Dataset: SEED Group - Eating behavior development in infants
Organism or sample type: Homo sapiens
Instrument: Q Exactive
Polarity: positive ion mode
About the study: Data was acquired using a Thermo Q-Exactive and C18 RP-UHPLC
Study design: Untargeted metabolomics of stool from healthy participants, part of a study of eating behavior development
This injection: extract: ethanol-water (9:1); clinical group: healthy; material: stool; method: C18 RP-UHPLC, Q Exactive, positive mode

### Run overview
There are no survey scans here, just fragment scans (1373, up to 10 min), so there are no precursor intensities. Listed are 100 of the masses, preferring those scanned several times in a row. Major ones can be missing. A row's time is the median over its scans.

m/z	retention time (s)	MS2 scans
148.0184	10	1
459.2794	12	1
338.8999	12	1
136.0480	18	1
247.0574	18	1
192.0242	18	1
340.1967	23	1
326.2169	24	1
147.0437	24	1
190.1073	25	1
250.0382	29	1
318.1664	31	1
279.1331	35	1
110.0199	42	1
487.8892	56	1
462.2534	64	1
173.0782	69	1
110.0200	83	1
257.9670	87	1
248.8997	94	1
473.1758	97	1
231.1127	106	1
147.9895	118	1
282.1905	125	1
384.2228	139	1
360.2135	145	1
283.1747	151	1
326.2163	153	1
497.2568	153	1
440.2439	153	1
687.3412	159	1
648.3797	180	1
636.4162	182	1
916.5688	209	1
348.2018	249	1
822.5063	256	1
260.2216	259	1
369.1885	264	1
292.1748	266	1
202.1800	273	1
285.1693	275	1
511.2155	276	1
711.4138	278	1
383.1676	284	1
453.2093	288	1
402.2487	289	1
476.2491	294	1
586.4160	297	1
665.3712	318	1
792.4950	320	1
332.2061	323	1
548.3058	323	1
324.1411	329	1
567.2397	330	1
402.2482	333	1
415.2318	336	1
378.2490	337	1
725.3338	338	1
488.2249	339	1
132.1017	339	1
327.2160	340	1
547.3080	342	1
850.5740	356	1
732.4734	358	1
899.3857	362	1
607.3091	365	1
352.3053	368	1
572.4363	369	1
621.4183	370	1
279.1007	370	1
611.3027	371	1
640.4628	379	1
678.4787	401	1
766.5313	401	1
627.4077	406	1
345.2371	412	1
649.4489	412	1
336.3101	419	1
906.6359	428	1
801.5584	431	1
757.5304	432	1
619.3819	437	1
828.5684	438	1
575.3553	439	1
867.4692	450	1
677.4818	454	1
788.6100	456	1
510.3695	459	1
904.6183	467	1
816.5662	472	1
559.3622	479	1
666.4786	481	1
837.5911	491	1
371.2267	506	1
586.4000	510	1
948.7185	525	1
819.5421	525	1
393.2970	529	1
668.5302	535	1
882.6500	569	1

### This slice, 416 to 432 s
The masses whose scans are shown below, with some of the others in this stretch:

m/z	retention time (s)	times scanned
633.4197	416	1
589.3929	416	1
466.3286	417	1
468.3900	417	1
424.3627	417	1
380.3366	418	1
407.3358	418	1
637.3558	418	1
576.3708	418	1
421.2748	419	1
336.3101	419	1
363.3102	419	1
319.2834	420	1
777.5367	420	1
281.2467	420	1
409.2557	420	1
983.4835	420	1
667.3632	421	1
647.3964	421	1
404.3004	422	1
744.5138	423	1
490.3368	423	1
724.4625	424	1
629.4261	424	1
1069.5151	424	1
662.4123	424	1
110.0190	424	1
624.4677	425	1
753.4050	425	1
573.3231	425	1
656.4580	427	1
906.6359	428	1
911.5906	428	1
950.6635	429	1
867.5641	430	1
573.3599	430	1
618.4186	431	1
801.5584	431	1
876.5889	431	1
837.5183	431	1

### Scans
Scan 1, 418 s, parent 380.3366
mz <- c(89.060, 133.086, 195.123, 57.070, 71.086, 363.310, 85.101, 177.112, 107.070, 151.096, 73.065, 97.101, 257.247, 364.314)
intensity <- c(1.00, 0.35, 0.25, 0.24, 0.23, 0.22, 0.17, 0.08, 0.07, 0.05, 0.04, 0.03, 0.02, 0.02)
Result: Likely 3,6,9,12-Tetraoxatetracosan-1-ol, CCCCCCCCCCCCOCCOCCOCCOCCO or a close isomer (C20H42O5, [M+NH4]+). Class: Organooxygen compounds.
Peaks:
- 57.070 C4H9+
- 71.086 C5H11+
- 85.101 C6H13+
- 107.070 C4H11O3+
- 151.096 C6H15O4+
- 195.123 C8H19O5+
- 363.310 C20H43O5+ (NH3 lost)

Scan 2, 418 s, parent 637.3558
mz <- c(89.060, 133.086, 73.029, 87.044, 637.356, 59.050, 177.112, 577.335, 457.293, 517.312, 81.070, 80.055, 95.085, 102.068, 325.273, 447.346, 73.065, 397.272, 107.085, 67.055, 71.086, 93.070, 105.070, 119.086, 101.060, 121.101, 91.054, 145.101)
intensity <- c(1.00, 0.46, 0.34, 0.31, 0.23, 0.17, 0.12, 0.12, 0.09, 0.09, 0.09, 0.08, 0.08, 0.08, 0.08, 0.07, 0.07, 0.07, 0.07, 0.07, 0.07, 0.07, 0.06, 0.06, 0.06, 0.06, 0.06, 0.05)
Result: Mass differences fit C2H4O2 to 577.335. Low-mass fragments fit 145.101 C11H13+, 121.101 C9H13+, 119.086 C9H11+, 107.085 C8H11+, 105.070 C8H9+, 101.060 C5H9O2+, 95.085 C7H11+, 93.070 C7H9+, 91.054 C7H7+, 89.060 C4H9O2+, 87.044 C4H7O2+, 81.070 C6H9+, 73.065 C4H9O+, 73.029 C3H5O2+, 71.086 C5H11+, 67.055 C5H7+, 59.050 C3H7O+. Often a marker: 89.060 (polyethylene glycol unit); isomers are possible. Ranked ion formulas (unconfirmed): C34H53O11+, score 0.30. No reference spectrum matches.

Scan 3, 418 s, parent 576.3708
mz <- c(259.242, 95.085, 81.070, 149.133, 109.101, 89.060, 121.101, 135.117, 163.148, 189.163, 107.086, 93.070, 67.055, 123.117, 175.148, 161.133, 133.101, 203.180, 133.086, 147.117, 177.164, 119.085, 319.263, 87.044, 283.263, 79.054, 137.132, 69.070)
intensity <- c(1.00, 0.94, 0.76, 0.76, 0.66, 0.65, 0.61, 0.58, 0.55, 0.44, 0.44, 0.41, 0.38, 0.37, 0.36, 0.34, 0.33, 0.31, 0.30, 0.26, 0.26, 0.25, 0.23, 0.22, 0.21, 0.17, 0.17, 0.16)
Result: Likely formula C29H50O10 ([M+NH4]+, ion C29H54NO10+).
Peaks:
- 67.055 C5H7+
- 69.070 C5H9+
- 79.054 C6H7+
- 81.070 C6H9+
- 87.044 C4H7O2+
- 89.060 C4H9O2+
- 93.070 C7H9+
- 95.085 C7H11+
- 107.086 C8H11+
- 109.101 C8H13+
- 119.085 C9H11+
- 121.101 C9H13+
- 123.117 C9H15+
- 135.117 C10H15+
- 137.132 C10H17+
- 147.117 C11H15+
- 149.133 C11H17+
- 161.133 C12H17+
- 163.148 C12H19+
- 175.148 C13H19+
- 177.164 C13H21+
- 189.163 C14H21+
- 203.180 C15H23+
- 259.242 C19H31+
- 283.263 C18H35O2+
- 319.263 C21H35O2+

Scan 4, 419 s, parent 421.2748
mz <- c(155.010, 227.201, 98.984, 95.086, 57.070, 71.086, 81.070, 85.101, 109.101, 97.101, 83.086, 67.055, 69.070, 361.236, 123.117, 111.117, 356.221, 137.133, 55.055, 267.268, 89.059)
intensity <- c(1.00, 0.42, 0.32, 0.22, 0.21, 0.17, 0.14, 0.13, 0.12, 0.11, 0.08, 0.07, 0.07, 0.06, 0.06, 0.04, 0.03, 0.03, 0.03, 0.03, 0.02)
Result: Low-mass fragments fit 123.117 C9H15+, 109.101 C8H13+, 97.101 C7H13+, 95.086 C7H11+, 85.101 C6H13+, 83.086 C6H11+, 81.070 C6H9+, 71.086 C5H11+, 69.070 C5H9+, 67.055 C5H7+, 57.070 C4H9+. Formula: undetermined. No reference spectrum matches.

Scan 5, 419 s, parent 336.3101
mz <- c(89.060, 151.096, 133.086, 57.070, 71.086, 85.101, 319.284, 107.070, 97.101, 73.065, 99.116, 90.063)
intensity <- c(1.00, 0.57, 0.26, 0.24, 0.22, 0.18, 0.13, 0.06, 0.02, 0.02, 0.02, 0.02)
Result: Likely Triethylene Glycol Monododecyl Ether, CCCCCCCCCCCCOCCOCCOCCO or a close isomer (C18H38O4, [M+NH4]+). Class: Organooxygen compounds.
Peaks:
- 57.070 C4H9+
- 71.086 C5H11+
- 85.101 C6H13+
- 107.070 C4H11O3+
- 151.096 C6H15O4+
- 319.284 C18H39O4+ (NH3 lost)

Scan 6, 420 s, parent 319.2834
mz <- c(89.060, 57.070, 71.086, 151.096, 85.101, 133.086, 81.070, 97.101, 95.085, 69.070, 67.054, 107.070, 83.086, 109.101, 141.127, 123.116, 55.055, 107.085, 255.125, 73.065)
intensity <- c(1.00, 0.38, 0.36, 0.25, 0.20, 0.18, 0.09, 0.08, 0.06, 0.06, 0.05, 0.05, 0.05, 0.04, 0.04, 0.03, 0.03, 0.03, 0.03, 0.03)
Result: Comes out with scan 5, and together they fit one molecule, C18H38O4, as [M+NH4]+ there and [M+H]+ here. Level 2: Triethylene Glycol Monododecyl Ether | C18H38O4 | [M+H]+ | CCCCCCCCCCCCOCCOCCOCCO Chain isomers are possible.
Peaks:
- 57.070 C4H9+
- 71.086 C5H11+
- 73.065 C4H9O+
- 85.101 C6H13+
- 97.101 C7H13+
- 107.070 C4H11O3+
- 151.096 C6H15O4+

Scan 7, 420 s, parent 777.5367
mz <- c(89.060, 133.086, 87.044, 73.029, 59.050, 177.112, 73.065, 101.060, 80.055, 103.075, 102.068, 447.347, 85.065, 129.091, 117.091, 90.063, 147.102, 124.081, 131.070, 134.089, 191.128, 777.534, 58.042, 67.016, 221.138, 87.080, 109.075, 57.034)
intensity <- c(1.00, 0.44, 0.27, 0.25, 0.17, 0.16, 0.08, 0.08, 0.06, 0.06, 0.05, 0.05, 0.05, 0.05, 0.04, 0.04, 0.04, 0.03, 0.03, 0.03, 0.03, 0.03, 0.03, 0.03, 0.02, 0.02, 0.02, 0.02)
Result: Tentative composition C39H78NaO13+. Another ion of the same compound would help confirm this.
Peaks:
- 59.050 C3H7O+
- 73.029 C3H5O2+
- 73.065 C4H9O+
- 85.065 C5H9O+
- 87.044 C4H7O2+
- 89.060 C4H9O2+
- 101.060 C5H9O2+
- 103.075 C5H11O2+
- 117.091 C6H13O2+
- 129.091 C7H13O2+
- 777.534 C39H78NaO13+ (precursor)

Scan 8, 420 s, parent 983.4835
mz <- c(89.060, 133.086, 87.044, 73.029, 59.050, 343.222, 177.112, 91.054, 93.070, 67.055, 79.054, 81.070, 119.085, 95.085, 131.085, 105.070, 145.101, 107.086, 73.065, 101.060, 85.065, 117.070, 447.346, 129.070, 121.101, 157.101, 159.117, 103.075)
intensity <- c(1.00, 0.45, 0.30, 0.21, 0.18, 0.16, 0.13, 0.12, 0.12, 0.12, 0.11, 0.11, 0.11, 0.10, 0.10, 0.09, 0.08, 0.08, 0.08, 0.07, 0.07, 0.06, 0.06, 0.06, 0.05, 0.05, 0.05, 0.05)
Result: Low-mass fragments fit 159.117 C12H15+, 157.101 C12H13+, 145.101 C11H13+, 131.085 C10H11+, 129.070 C10H9+, 121.101 C9H13+, 119.085 C9H11+, 117.070 C9H9+, 107.086 C8H11+, 105.070 C8H9+, 101.060 C5H9O2+, 95.085 C7H11+, 93.070 C7H9+, 91.054 C7H7+, 89.060 C4H9O2+, 87.044 C4H7O2+, 85.065 C5H9O+, 81.070 C6H9+, 79.054 C6H7+, 73.065 C4H9O+, 73.029 C3H5O2+, 67.055 C5H7+, 59.050 C3H7O+. Often a marker: 89.060 (polyethylene glycol unit); isomers are possible. Formula: undetermined. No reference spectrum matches.

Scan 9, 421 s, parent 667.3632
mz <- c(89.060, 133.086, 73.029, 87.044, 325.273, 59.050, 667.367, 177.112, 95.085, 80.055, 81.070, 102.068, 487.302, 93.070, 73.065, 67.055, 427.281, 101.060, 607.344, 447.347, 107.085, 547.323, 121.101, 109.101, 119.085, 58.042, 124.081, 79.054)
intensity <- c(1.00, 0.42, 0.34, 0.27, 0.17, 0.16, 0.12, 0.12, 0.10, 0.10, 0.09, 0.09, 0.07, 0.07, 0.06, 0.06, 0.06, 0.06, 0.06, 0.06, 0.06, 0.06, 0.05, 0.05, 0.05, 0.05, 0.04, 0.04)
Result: Low-mass fragments fit 121.101 C9H13+, 107.085 C8H11+, 101.060 C5H9O2+, 95.085 C7H11+, 93.070 C7H9+, 89.060 C4H9O2+, 87.044 C4H7O2+, 81.070 C6H9+, 73.065 C4H9O+, 73.029 C3H5O2+, 67.055 C5H7+, 59.050 C3H7O+. Often a marker: 89.060 (polyethylene glycol unit); isomers are possible. Ranked ion formulas (unconfirmed): C30H55N2O14+, score 0.12. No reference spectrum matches.

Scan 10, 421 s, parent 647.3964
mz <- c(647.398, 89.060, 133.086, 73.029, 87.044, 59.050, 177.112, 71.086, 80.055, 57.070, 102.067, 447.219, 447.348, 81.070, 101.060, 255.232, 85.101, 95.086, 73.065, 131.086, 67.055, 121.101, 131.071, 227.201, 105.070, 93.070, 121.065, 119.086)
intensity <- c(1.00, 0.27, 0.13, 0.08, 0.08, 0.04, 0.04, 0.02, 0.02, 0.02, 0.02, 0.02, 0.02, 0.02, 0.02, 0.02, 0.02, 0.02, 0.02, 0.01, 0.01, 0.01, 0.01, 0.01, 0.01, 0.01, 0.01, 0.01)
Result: Likely formula C31H60O12 ([M+Na]+, ion C31H60NaO12+). Another ion of the same compound would help confirm this.
Peaks:
- 57.070 C4H9+
- 59.050 C3H7O+
- 67.055 C5H7+
- 71.086 C5H11+
- 73.029 C3H5O2+
- 73.065 C4H9O+
- 81.070 C6H9+
- 85.101 C6H13+
- 87.044 C4H7O2+
- 89.060 C4H9O2+
- 93.070 C7H9+
- 95.086 C7H11+
- 101.060 C5H9O2+
- 105.070 C8H9+
- 119.086 C9H11+
- 121.065 C8H9O+
- 121.101 C9H13+
- 131.071 C6H11O3+
- 131.086 C10H11+
- 227.201 C14H27O2+
- 255.232 C16H31O2+
- 447.219 C19H36NaO10+
- 447.348 C28H47O4+
- 647.398 C31H60NaO12+ (precursor)

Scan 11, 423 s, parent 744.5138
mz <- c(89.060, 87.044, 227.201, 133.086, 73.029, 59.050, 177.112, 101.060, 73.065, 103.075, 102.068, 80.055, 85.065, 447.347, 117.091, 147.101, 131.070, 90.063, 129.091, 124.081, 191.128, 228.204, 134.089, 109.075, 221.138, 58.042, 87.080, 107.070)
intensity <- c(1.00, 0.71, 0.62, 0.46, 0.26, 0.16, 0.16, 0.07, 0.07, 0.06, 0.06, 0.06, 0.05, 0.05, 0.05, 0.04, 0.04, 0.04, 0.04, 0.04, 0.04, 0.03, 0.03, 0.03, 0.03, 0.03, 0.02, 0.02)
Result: [M+NH4]+ of C36H70O14; a weak lead is CCCCCCCCCCCC(=O)OCCOCCOCCOCCOCCOCCOCCOCCOCCOCCOCCOC(C)=O or something close to it.
Peaks:
- 59.050 C3H7O+
- 73.029 C3H5O2+
- 73.065 C4H9O+
- 85.065 C5H9O+
- 87.044 C4H7O2+
- 89.060 C4H9O2+
- 101.060 C5H9O2+
- 103.075 C5H11O2+
- 117.091 C6H13O2+
- 129.091 C7H13O2+
- 131.070 C6H11O3+
- 147.101 C7H15O3+
- 227.201 C14H27O2+

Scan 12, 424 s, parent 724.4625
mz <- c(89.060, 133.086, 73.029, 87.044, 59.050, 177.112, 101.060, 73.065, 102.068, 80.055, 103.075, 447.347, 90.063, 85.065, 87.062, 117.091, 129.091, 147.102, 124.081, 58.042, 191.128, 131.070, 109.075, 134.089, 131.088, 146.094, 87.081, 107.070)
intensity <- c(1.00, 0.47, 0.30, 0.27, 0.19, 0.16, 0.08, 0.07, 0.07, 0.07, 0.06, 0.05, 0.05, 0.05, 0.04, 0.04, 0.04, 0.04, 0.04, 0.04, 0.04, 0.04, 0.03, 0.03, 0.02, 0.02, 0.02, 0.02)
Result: Tentative composition C32H70NO16+.
Peaks:
- 59.050 C3H7O+
- 73.029 C3H5O2+
- 73.065 C4H9O+
- 85.065 C5H9O+
- 87.044 C4H7O2+
- 89.060 C4H9O2+
- 101.060 C5H9O2+
- 103.075 C5H11O2+
- 117.091 C6H13O2+
- 129.091 C7H13O2+
- 147.102 C7H15O3+
Ranked candidates for C32H66O16 [M+NH4]+:
- OCCOCCOCCOCCOCCOCCOCCOCCCCOCCOCCOCCOCCOCCOCCOCCO (in silico) (0.11)
- CCOCCOCCOCCOCCOCCOCCOCCOCCOCCOCCOCCOCCOCCOCCOCCO (0.04)
- none of these (0.85)

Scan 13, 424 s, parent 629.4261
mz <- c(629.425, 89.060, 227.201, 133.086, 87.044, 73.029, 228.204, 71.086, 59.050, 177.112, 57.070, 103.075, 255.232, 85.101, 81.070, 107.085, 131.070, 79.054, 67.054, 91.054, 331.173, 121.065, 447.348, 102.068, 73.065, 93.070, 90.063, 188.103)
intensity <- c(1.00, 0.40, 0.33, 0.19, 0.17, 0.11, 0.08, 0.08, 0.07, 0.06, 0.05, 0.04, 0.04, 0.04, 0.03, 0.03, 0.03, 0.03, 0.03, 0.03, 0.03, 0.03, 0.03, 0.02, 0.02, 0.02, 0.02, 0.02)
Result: Likely formula C32H62O10 ([M+Na]+, ion C32H62NaO10+). Another ion of the same compound would help confirm this.
Peaks:
- 57.070 C4H9+
- 59.050 C3H7O+
- 67.054 C5H7+
- 71.086 C5H11+
- 73.029 C3H5O2+
- 73.065 C4H9O+
- 79.054 C6H7+
- 81.070 C6H9+
- 85.101 C6H13+
- 87.044 C4H7O2+
- 89.060 C4H9O2+
- 91.054 C7H7+
- 93.070 C7H9+
- 103.075 C5H11O2+
- 107.085 C8H11+
- 121.065 C8H9O+
- 131.070 C6H11O3+
- 227.201 C14H27O2+
- 255.232 C16H31O2+
- 331.173 C14H28NaO7+
- 629.425 C32H62NaO10+ (precursor)

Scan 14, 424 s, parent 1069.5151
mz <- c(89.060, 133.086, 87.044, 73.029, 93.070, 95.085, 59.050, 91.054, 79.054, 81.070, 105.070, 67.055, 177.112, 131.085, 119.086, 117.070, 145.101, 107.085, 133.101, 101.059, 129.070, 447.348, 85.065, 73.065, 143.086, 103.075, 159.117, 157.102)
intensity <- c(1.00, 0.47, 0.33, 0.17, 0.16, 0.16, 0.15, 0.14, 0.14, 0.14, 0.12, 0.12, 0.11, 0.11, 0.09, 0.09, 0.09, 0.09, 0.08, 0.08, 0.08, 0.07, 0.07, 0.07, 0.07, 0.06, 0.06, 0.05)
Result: Tentative composition C51H82NaO22+. Another ion of the same compound would help confirm this.
Peaks:
- 59.050 C3H7O+
- 67.055 C5H7+
- 73.029 C3H5O2+
- 73.065 C4H9O+
- 79.054 C6H7+
- 81.070 C6H9+
- 85.065 C5H9O+
- 87.044 C4H7O2+
- 89.060 C4H9O2+
- 91.054 C7H7+
- 93.070 C7H9+
- 95.085 C7H11+
- 101.059 C5H9O2+
- 103.075 C5H11O2+
- 105.070 C8H9+
- 107.085 C8H11+
- 117.070 C9H9+
- 119.086 C9H11+
- 129.070 C10H9+
- 131.085 C10H11+
- 143.086 C11H11+
- 145.101 C11H13+
- 157.102 C12H13+
- 159.117 C12H15+
- 447.348 C28H47O4+

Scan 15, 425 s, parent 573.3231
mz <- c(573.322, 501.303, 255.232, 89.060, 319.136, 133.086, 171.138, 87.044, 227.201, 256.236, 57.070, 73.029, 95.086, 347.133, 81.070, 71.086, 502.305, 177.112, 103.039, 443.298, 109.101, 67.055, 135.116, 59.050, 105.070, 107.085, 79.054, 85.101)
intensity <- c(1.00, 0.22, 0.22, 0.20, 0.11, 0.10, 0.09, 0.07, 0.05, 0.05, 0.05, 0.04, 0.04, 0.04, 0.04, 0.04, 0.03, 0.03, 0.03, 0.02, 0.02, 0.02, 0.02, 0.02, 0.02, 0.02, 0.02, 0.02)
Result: Low-mass fragments fit 135.116 C10H15+, 109.101 C8H13+, 107.085 C8H11+, 105.070 C8H9+, 103.039 C4H7O3+, 95.086 C7H11+, 89.060 C4H9O2+, 87.044 C4H7O2+, 85.101 C6H13+, 81.070 C6H9+, 79.054 C6H7+, 73.029 C3H5O2+, 71.086 C5H11+, 67.055 C5H7+, 59.050 C3H7O+, 57.070 C4H9+. Often a marker: 89.060 (polyethylene glycol unit); isomers are possible. Ranked ion formulas (unconfirmed): C27H50NaO11+, score 0.17. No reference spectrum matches.

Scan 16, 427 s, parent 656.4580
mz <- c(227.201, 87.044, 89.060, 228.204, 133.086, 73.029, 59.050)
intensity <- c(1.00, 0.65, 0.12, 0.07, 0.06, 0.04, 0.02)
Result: Likely CCCCCCCCCCCC(=O)OCCOCCOCCOCCOCCOCCOCCOCCOCCOC(C)=O or a close isomer (C32H62O12, [M+NH4]+). Class: Fatty Acyls.
Peaks:
- 87.044 C4H7O2+
- 89.060 C4H9O2+
- 227.201 C14H27O2+

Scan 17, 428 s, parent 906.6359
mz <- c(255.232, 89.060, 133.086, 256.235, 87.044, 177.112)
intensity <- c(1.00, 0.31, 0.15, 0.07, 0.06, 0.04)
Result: Likely CCCCCCCCCCCCCC(=O)OCCOCCOCCOCCOCCOCCOCCOCCOCCOCCOCCOCCOCCOCCOCCO or a close isomer (C44H88O17, [M+NH4]+). Class: Fatty Acyls.
Peaks:
- 87.044 C4H7O2+
- 89.060 C4H9O2+
- 255.232 C16H31O2+

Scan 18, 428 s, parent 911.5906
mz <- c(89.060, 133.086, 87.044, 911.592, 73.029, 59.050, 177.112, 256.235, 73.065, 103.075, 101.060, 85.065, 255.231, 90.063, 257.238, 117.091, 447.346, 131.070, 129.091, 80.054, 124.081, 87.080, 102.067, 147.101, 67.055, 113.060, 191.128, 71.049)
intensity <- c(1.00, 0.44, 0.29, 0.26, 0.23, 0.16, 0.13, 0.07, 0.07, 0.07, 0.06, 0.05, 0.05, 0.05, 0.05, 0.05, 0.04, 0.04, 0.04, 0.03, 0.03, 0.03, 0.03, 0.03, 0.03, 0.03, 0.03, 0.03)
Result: Appears at about the same time as scan 17, and together they fit one molecule, C44H88O17, as [M+NH4]+ there and [M+Na]+ here. Likely CCCCCCCCCCCCCC(=O)OCCOCCOCCOCCOCCOCCOCCOCCOCCOCCOCCOCCOCCOCCOCCO or a close isomer (C44H88O17, [M+Na]+). Class: Fatty Acyls. Another ion of the same compound would help confirm this.
Peaks:
- 59.050 C3H7O+
- 73.029 C3H5O2+
- 73.065 C4H9O+
- 85.065 C5H9O+
- 87.044 C4H7O2+
- 89.060 C4H9O2+
- 101.060 C5H9O2+
- 103.075 C5H11O2+
- 117.091 C6H13O2+
- 255.231 C16H31O2+
- 911.592 C44H88NaO17+ (precursor)

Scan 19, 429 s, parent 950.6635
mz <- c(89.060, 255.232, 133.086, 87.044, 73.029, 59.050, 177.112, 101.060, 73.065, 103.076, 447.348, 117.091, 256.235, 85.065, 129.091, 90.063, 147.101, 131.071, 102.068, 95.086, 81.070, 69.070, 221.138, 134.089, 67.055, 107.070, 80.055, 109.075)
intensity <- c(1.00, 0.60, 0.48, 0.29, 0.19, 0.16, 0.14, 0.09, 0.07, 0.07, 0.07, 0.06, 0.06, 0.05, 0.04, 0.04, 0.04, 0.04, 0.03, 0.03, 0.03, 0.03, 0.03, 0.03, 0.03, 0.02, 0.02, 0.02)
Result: Likely CCCCCCCCCCCCCC(=O)OCCOCCOCCOCCOCCOCCOCCOCCOCCOCCOCCOCCOCCOCCOCCOCCO or a close isomer (C46H92O18, [M+NH4]+).
Peaks:
- 59.050 C3H7O+
- 73.029 C3H5O2+
- 73.065 C4H9O+
- 85.065 C5H9O+
- 87.044 C4H7O2+
- 89.060 C4H9O2+
- 101.060 C5H9O2+
- 103.076 C5H11O2+
- 117.091 C6H13O2+
- 129.091 C7H13O2+
- 255.232 C16H31O2+
- 447.348 C28H47O4+

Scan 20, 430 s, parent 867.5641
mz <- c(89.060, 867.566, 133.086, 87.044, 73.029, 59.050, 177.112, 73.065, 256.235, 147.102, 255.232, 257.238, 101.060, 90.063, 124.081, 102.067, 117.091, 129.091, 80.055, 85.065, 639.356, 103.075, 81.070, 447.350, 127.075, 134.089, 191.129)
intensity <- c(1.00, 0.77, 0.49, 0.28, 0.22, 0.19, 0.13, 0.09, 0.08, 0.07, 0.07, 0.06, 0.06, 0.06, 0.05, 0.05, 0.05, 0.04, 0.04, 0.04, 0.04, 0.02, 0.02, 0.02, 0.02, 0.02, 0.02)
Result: [M+Na]+ of C42H84O16; a weak lead is CCCCCCCCCCCCCC(=O)OCCOCCOCCOCCOCCOCCOCCOCCOCCOCCOCCOCCOCCOCCO or something close to it. Another ion of the same compound would help confirm this.
Peaks:
- 59.050 C3H7O+
- 73.029 C3H5O2+
- 73.065 C4H9O+
- 85.065 C5H9O+
- 87.044 C4H7O2+
- 89.060 C4H9O2+
- 101.060 C5H9O2+
- 117.091 C6H13O2+
- 129.091 C7H13O2+
- 147.102 C7H15O3+
- 255.232 C16H31O2+
- 639.356 C28H56NaO14+
- 867.566 C42H84NaO16+ (precursor)

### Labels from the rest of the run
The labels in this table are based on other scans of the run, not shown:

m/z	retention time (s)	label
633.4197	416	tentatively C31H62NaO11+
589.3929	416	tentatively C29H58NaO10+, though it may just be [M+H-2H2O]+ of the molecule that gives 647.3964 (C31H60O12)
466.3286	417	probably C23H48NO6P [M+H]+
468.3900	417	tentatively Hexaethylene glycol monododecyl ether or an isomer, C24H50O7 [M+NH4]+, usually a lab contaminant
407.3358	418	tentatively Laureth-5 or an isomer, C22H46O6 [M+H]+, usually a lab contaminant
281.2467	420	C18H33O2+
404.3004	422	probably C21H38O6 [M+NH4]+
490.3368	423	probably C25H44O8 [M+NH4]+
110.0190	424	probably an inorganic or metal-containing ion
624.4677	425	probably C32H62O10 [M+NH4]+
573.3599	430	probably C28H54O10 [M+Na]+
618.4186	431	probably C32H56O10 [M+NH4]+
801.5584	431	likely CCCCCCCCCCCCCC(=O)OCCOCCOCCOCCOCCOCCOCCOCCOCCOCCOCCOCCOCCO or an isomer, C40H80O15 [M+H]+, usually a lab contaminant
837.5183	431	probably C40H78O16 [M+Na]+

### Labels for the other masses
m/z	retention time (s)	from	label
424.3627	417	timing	probably [M+NH4]+ of the molecule that gives 407.3358 (tentatively Laureth-5 or an isomer), usually a lab contaminant
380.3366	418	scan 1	likely 3,6,9,12-Tetraoxatetracosan-1-ol or an isomer, C20H42O5 [M+NH4]+, usually a lab contaminant
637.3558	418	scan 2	unassigned
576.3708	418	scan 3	probably C29H50O10 [M+NH4]+
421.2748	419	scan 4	unassigned
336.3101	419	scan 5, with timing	probably [M+NH4]+ of the molecule that gives 319.2834 (putatively Triethylene Glycol Monododecyl Ether or an isomer), usually a lab contaminant
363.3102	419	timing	probably [M+H]+ of the molecule that gives 380.3366 (likely 3,6,9,12-Tetraoxatetracosan-1-ol or an isomer), usually a lab contaminant
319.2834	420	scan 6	putatively Triethylene Glycol Monododecyl Ether or an isomer, C18H38O4 [M+H]+, usually a lab contaminant
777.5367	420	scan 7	tentatively C39H78NaO13+
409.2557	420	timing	probably [M+Na]+ of the molecule that gives 404.3004 (C21H38O6)
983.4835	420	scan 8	unassigned
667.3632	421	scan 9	unassigned
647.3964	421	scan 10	probably C31H60O12 [M+Na]+
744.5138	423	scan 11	tentatively CCCCCCCCCCCC(=O)OCCOCCOCCOCCOCCOCCOCCOCCOCCOCCOCCOC(C)=O or an isomer, C36H70O14 [M+NH4]+, usually a lab contaminant
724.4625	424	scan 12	tentatively C32H70NO16+
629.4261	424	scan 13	probably C32H62O10 [M+Na]+
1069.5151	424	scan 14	tentatively C51H82NaO22+
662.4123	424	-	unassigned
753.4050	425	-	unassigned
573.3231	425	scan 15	unassigned
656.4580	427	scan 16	likely CCCCCCCCCCCC(=O)OCCOCCOCCOCCOCCOCCOCCOCCOCCOC(C)=O or an isomer, C32H62O12 [M+NH4]+, usually a lab contaminant
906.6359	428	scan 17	likely CCCCCCCCCCCCCC(=O)OCCOCCOCCOCCOCCOCCOCCOCCOCCOCCOCCOCCOCCOCCOCCO or an isomer, C44H88O17 [M+NH4]+, usually a lab contaminant
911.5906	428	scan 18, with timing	probably [M+Na]+ of the molecule that gives 906.6359 (C44H88O17), usually a lab contaminant
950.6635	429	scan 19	likely CCCCCCCCCCCCCC(=O)OCCOCCOCCOCCOCCOCCOCCOCCOCCOCCOCCOCCOCCOCCOCCOCCO or an isomer, C46H92O18 [M+NH4]+, usually a lab contaminant
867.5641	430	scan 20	tentatively CCCCCCCCCCCCCC(=O)OCCOCCOCCOCCOCCOCCOCCOCCOCCOCCOCCOCCOCCOCCO or an isomer, C42H84O16 [M+Na]+, usually a lab contaminant
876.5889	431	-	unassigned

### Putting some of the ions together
- At 418 s, 2 masses probably come from one molecule, likely 3,6,9,12-Tetraoxatetracosan-1-ol or an isomer (C20H42O5), usually a lab contaminant: 380.3366 [M+NH4]+ and 363.3102 [M+H]+.
- At 418 s, 2 masses probably come from one molecule, tentatively Laureth-5 or an isomer (C22H46O6), usually a lab contaminant: 407.3358 [M+H]+ and 424.3627 [M+NH4]+.
- At 420 s, 2 masses probably come from one molecule, putatively Triethylene Glycol Monododecyl Ether or an isomer (C18H38O4), usually a lab contaminant: 319.2834 [M+H]+ and 336.3101 [M+NH4]+.
- At 422 s, 2 masses probably come from one molecule, C21H38O6: 404.3004 [M+NH4]+ and 409.2557 [M+Na]+.
- At 428 s, 2 masses probably come from one molecule, likely CCCCCCCCCCCCCC(=O)OCCOCCOCCOCCOCCOCCOCCOCCOCCOCCOCCOCCOCCOCCOCCO or an isomer (C44H88O17), usually a lab contaminant: 906.6359 [M+NH4]+ and 911.5906 [M+Na]+.